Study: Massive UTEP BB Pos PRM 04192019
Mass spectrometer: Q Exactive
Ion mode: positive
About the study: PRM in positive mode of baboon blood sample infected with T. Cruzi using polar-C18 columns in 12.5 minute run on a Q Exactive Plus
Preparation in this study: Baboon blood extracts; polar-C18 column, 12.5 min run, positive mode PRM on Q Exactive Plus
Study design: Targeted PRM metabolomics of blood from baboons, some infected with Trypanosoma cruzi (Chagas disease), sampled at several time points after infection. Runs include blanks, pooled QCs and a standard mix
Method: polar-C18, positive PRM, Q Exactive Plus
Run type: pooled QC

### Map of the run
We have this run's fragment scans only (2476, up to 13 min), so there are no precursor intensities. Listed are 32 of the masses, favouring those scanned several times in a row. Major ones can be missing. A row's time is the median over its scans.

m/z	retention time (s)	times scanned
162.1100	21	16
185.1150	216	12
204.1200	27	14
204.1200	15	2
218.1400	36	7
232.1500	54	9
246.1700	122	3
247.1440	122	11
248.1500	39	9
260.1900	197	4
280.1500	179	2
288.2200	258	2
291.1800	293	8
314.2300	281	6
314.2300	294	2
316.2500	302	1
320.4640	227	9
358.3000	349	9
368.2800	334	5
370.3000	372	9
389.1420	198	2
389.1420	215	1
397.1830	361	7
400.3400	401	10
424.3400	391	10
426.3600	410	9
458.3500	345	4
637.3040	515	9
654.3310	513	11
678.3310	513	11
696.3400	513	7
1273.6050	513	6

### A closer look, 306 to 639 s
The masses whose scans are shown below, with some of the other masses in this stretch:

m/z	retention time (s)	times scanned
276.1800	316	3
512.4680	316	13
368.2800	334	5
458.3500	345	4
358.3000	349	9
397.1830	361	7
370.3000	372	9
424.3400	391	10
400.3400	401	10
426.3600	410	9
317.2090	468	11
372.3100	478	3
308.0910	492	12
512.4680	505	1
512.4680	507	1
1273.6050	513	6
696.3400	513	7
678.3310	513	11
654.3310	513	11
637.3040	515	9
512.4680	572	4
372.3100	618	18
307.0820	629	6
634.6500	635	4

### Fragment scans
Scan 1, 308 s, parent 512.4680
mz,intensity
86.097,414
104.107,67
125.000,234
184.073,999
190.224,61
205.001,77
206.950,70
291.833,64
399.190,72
By mass alone: 104.107 C5H14NO+, 86.097 C5H12N+.

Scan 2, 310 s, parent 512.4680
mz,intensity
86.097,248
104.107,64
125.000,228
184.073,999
By mass alone: 104.107 C5H14NO+, 86.097 C5H12N+.

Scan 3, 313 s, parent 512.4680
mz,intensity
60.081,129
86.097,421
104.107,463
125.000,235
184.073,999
By mass alone: 104.107 C5H14NO+, 86.097 C5H12N+, 60.081 C3H10N+. Commonly read as 104.107 (choline), though other structures fit.

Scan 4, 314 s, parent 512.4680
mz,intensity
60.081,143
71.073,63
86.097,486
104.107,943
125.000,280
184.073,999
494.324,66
By mass alone: 104.107 C5H14NO+, 86.097 C5H12N+, 60.081 C3H10N+. Commonly read as 104.107 (choline), though other structures fit.

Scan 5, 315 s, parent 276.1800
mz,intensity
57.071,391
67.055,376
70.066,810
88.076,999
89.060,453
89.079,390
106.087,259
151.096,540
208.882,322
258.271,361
Ion formula C13H26NO5+; adduct and structure open. This scan alone may not settle the call. Confidence 0.91.
Peaks: 151.096: C6H15O4+ | 106.087: C4H12NO2+ | 89.060: C4H9O2+ | 88.076: C4H10NO+ | 70.066: C4H8N+ | 67.055: C5H7+ | 57.071: C4H9+

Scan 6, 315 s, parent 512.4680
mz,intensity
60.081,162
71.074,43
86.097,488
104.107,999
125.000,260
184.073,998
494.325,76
By mass alone: 104.107 C5H14NO+, 86.097 C5H12N+, 60.081 C3H10N+. Commonly read as 104.107 (choline), though other structures fit.

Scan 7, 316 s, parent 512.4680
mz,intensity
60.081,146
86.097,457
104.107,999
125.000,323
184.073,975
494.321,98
By mass alone: 104.107 C5H14NO+, 86.097 C5H12N+, 60.081 C3H10N+. Commonly read as 104.107 (choline), though other structures fit.

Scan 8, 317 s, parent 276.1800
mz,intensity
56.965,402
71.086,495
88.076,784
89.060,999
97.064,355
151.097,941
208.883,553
Tentative composition C13H26NO5+. This scan alone may not settle the call. Confidence 0.83.
Peaks: 151.097: C6H15O4+ | 97.064: C6H9O+ | 89.060: C4H9O2+ | 71.086: C5H11+

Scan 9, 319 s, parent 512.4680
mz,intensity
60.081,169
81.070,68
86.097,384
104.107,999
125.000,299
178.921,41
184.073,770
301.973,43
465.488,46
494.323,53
By mass alone: 104.107 C5H14NO+, 86.097 C5H12N+, 81.070 C6H9+, 60.081 C3H10N+. Commonly read as 104.107 (choline), though other structures fit.

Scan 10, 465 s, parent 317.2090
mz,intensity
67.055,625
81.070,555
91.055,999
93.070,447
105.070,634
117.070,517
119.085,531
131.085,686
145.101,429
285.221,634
Tentative composition C20H29O3+. Confidence 0.81.
Peaks: 145.101: C11H13+ | 131.085: C10H11+ | 119.085: C9H11+ | 117.070: C9H9+ | 105.070: C8H9+ | 93.070: C7H9+ | 91.055: C7H7+ | 81.070: C6H9+ | 67.055: C5H7+

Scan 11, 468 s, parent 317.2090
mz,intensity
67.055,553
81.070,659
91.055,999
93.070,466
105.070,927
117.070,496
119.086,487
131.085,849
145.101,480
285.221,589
Tentative composition C20H29O3+. Confidence 0.81.
Peaks: 145.101: C11H13+ | 131.085: C10H11+ | 119.086: C9H11+ | 117.070: C9H9+ | 105.070: C8H9+ | 93.070: C7H9+ | 91.055: C7H7+ | 81.070: C6H9+ | 67.055: C5H7+

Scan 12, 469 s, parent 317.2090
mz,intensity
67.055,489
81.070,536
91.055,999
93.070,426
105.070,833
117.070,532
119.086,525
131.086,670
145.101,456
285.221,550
Tentative composition C20H29O3+. Confidence 0.81.
Peaks: 145.101: C11H13+ | 131.086: C10H11+ | 119.086: C9H11+ | 117.070: C9H9+ | 105.070: C8H9+ | 93.070: C7H9+ | 91.055: C7H7+ | 81.070: C6H9+ | 67.055: C5H7+

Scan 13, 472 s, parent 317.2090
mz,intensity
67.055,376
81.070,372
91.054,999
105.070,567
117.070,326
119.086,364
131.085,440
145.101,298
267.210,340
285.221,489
Tentative composition C20H29O3+. Confidence 0.81.
Peaks: 145.101: C11H13+ | 131.085: C10H11+ | 119.086: C9H11+ | 117.070: C9H9+ | 105.070: C8H9+ | 91.054: C7H7+ | 81.070: C6H9+ | 67.055: C5H7+

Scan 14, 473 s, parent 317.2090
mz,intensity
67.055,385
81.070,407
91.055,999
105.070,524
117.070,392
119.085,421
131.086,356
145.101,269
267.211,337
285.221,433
Tentative composition C20H29O3+. Confidence 0.81.
Peaks: 145.101: C11H13+ | 131.086: C10H11+ | 119.085: C9H11+ | 117.070: C9H9+ | 105.070: C8H9+ | 91.055: C7H7+ | 81.070: C6H9+ | 67.055: C5H7+

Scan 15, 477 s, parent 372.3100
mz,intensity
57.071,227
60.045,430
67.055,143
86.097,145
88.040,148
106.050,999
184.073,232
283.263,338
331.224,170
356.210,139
[M+H]+ of C21H41NO4. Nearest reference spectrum Ser-C18:0, C(O)C(NC(=O)CCCCCCCCCCCCCCCCC)C(=O)O; the fit is partial, so an isomer is as likely. The spectrum does not place double bonds or branches.
Peaks: 106.050: C3H8NO3+ | 88.040: C3H6NO2+ | 67.055: C5H7+ | 60.045: C2H6NO+ | 57.071: C4H9+

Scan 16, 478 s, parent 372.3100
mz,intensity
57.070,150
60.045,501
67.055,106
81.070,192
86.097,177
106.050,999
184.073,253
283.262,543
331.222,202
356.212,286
Ion formula C21H42NO4+; adduct and structure open. Confidence 1.00. Class: Carboxylic acids and derivatives.
Peaks: 283.262: C18H35O2+ (C3H7NO2 lost) | 106.050: C3H8NO3+ | 86.097: C5H12N+ | 81.070: C6H9+ | 67.055: C5H7+ | 60.045: C2H6NO+ | 57.070: C4H9+

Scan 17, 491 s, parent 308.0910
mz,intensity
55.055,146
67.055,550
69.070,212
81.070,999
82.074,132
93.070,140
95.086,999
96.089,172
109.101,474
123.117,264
Formula only (level 4): ion C18H14NO4+; adduct uncertain.
Peaks: 67.055: C5H7+ | 55.055: C4H7+

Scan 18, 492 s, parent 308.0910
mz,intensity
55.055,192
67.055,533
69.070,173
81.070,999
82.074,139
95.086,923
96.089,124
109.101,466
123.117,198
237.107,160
Precursor ion composition C18H14NO4+; no structure assigned.
Peaks: 67.055: C5H7+ | 55.055: C4H7+

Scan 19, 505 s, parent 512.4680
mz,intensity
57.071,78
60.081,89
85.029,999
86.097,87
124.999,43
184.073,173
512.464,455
Ion formula C31H62NO4+; adduct and structure open. Confidence 0.99. Class: Fatty Acyls.
Peaks: 512.464: C31H62NO4+ precursor | 86.097: C5H12N+ | 85.029: C4H5O2+ | 60.081: C3H10N+ | 57.071: C4H9+

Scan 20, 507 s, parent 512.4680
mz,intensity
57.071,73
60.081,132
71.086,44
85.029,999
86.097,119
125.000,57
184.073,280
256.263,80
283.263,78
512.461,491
acylcarnitine; CAR 24:0; C31H61NO4; [M+H]+.
Peaks: 283.263: C18H35O2+ | 256.263: C16H34NO+ | 86.097: C5H12N+ | 85.029: C4H5O2+ | 71.086: C5H11+ | 60.081: C3H10N+ | 57.071: C4H9+

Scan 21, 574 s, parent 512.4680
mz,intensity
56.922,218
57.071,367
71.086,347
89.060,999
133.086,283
Ion formula C31H62NO4+; adduct and structure open. Confidence 0.92.
Peaks: 71.086: C5H11+ | 57.071: C4H9+

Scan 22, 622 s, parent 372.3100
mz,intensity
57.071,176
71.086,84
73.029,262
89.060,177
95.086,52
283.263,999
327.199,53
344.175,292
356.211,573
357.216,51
Tentative composition C21H42NO4+. This scan alone may not settle the call. Confidence 0.82.
Peaks: 283.263: C18H35O2+ (C3H7NO2 lost) | 95.086: C7H11+ | 73.029: C3H5O2+ | 71.086: C5H11+ | 57.071: C4H9+

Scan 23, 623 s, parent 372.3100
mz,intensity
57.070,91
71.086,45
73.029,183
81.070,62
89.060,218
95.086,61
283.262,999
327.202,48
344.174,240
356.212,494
Tentative composition C21H42NO4+. This scan alone may not settle the call. Confidence 0.83.
Peaks: 283.262: C18H35O2+ (C3H7NO2 lost) | 95.086: C7H11+ | 81.070: C6H9+ | 73.029: C3H5O2+ | 71.086: C5H11+ | 57.070: C4H9+

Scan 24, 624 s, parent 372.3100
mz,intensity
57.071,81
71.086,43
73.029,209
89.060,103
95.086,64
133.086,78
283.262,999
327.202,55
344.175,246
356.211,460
Tentative composition C21H42NO4+. This scan alone may not settle the call. Confidence 0.77.
Peaks: 283.262: C18H35O2+ (C3H7NO2 lost) | 95.086: C7H11+ | 73.029: C3H5O2+ | 71.086: C5H11+ | 57.071: C4H9+

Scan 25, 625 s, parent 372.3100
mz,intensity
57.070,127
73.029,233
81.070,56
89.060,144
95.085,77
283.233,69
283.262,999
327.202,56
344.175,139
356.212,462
Tentative composition C21H42NO4+. This scan alone may not settle the call. Confidence 0.77.
Peaks: 283.262: C18H35O2+ (C3H7NO2 lost) | 95.085: C7H11+ | 81.070: C6H9+ | 73.029: C3H5O2+ | 57.070: C4H9+

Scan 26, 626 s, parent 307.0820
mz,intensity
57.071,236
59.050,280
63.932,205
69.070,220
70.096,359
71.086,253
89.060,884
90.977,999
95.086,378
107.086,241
By mass alone: 107.086 C8H11+, 95.086 C7H11+, 89.060 C4H9O2+, 71.086 C5H11+, 69.070 C5H9+, 59.050 C3H7O+, 57.071 C4H9+. Commonly read as 89.060 (polyethylene glycol unit), though other structures fit.

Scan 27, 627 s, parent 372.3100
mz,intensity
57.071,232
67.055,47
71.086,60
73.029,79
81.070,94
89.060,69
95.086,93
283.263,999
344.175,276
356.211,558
Tentative composition C21H42NO4+. This scan alone may not settle the call. Confidence 0.85.
Peaks: 283.263: C18H35O2+ (C3H7NO2 lost) | 95.086: C7H11+ | 81.070: C6H9+ | 73.029: C3H5O2+ | 71.086: C5H11+ | 67.055: C5H7+ | 57.071: C4H9+

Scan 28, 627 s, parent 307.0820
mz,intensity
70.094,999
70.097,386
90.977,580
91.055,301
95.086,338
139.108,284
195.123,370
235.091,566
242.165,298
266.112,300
Tentative composition C16H11N4O3+. The call may need more than this one scan.

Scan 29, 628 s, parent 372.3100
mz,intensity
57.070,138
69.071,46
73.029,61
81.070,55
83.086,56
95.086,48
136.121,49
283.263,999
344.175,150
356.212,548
Tentative composition C21H42NO4+. This scan alone may not settle the call. Confidence 0.85.
Peaks: 283.263: C18H35O2+ (C3H7NO2 lost) | 95.086: C7H11+ | 83.086: C6H11+ | 81.070: C6H9+ | 73.029: C3H5O2+ | 69.071: C5H9+ | 57.070: C4H9+

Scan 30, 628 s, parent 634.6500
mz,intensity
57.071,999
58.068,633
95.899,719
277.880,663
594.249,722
Tentative composition C42H84NO2+.

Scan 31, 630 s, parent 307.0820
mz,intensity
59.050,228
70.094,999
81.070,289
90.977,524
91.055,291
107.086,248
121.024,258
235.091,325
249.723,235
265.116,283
Tentative composition C16H11N4O3+. The call may need more than this one scan.

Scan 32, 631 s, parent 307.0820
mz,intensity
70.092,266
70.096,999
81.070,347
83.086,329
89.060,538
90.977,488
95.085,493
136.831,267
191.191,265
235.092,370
By mass alone: 89.060 C4H9O2+, 83.086 C6H11+, 81.070 C6H9+. Commonly read as 89.060 (polyethylene glycol unit), though other structures fit.

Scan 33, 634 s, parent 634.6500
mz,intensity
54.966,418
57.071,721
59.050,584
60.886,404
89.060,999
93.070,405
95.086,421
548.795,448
Tentative composition C42H84NO2+. Confidence 0.63.
Peaks: 95.086: C7H11+ | 93.070: C7H9+ | 59.050: C3H7O+ | 57.071: C4H9+
Possible structures for C42H80O2 [M+NH4]+ (probability): [(9Z,18E)-tetraconta-9,18-dienyl] acetate, CCCCCCCCCCCCCCCCCCCCCC=CCCCCCCCC=CCCCCCCCCOC(C)=O 13% | [(Z)-octadec-9-enyl] (Z)-tetracos-15-enoate, CCCCCCCCC=CCCCCCCCCCCCCCC(=O)OCCCCCCCCC=CCCCCCCCC 4% | [(Z)-docos-13-enyl] (Z)-icos-11-enoate, CCCCCCCCC=CCCCCCCCCCCCCOC(=O)CCCCCCCCCC=CCCCCCCCC 3% | [(Z)-tetracos-17-enyl] (Z)-octadec-6-enoate, CCCCCCC=CCCCCCCCCCCCCCCCCOC(=O)CCCCC=CCCCCCCCCCCC 3% | [(Z)-tetracos-10-enyl] (Z)-octadec-6-enoate, CCCCCCCCCCCC=CCCCCC(=O)OCCCCCCCCCC=CCCCCCCCCCCCCC 3% | not listed 74%

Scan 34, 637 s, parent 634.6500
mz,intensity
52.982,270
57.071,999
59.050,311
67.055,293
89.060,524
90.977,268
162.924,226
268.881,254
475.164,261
Tentative composition C42H84NO2+. Confidence 0.52.
Peaks: 67.055: C5H7+ | 59.050: C3H7O+ | 57.071: C4H9+

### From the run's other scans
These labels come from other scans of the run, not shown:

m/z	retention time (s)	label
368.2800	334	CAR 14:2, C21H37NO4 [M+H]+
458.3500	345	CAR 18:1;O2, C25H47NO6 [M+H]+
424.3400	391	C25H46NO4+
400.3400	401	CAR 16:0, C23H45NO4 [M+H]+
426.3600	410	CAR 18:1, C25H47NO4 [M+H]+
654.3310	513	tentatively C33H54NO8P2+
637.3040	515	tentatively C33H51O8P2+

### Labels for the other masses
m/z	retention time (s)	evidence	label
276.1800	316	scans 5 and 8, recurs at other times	probably C13H26NO5+ (perhaps background, or a peak's tail)
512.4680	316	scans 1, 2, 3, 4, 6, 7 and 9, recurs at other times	unknown (perhaps background, or a peak's tail)
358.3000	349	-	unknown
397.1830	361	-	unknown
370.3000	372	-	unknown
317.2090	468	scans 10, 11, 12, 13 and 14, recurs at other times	tentatively C20H29O3+ (perhaps background, or a peak's tail)
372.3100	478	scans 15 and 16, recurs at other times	tentatively Ser-C18:0 or an isomer, C21H41NO4 [M+H]+ (perhaps background, or a peak's tail)
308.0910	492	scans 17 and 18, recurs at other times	C18H14NO4+ (perhaps background, or a peak's tail)
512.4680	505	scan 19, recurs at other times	C31H62NO4+ (perhaps background, or a peak's tail)
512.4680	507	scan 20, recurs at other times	CAR 24:0, C31H61NO4 [M+H]+ (perhaps background, or a peak's tail)
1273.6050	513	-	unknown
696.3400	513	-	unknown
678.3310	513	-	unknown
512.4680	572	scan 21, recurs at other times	C31H62NO4+ (perhaps background, or a peak's tail)
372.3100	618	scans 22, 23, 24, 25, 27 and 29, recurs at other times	tentatively C21H42NO4+ (perhaps background, or a peak's tail)
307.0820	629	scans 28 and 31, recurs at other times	tentatively C16H11N4O3+ (perhaps background, or a peak's tail)
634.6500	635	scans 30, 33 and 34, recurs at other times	tentatively C42H84NO2+ (perhaps background, or a peak's tail)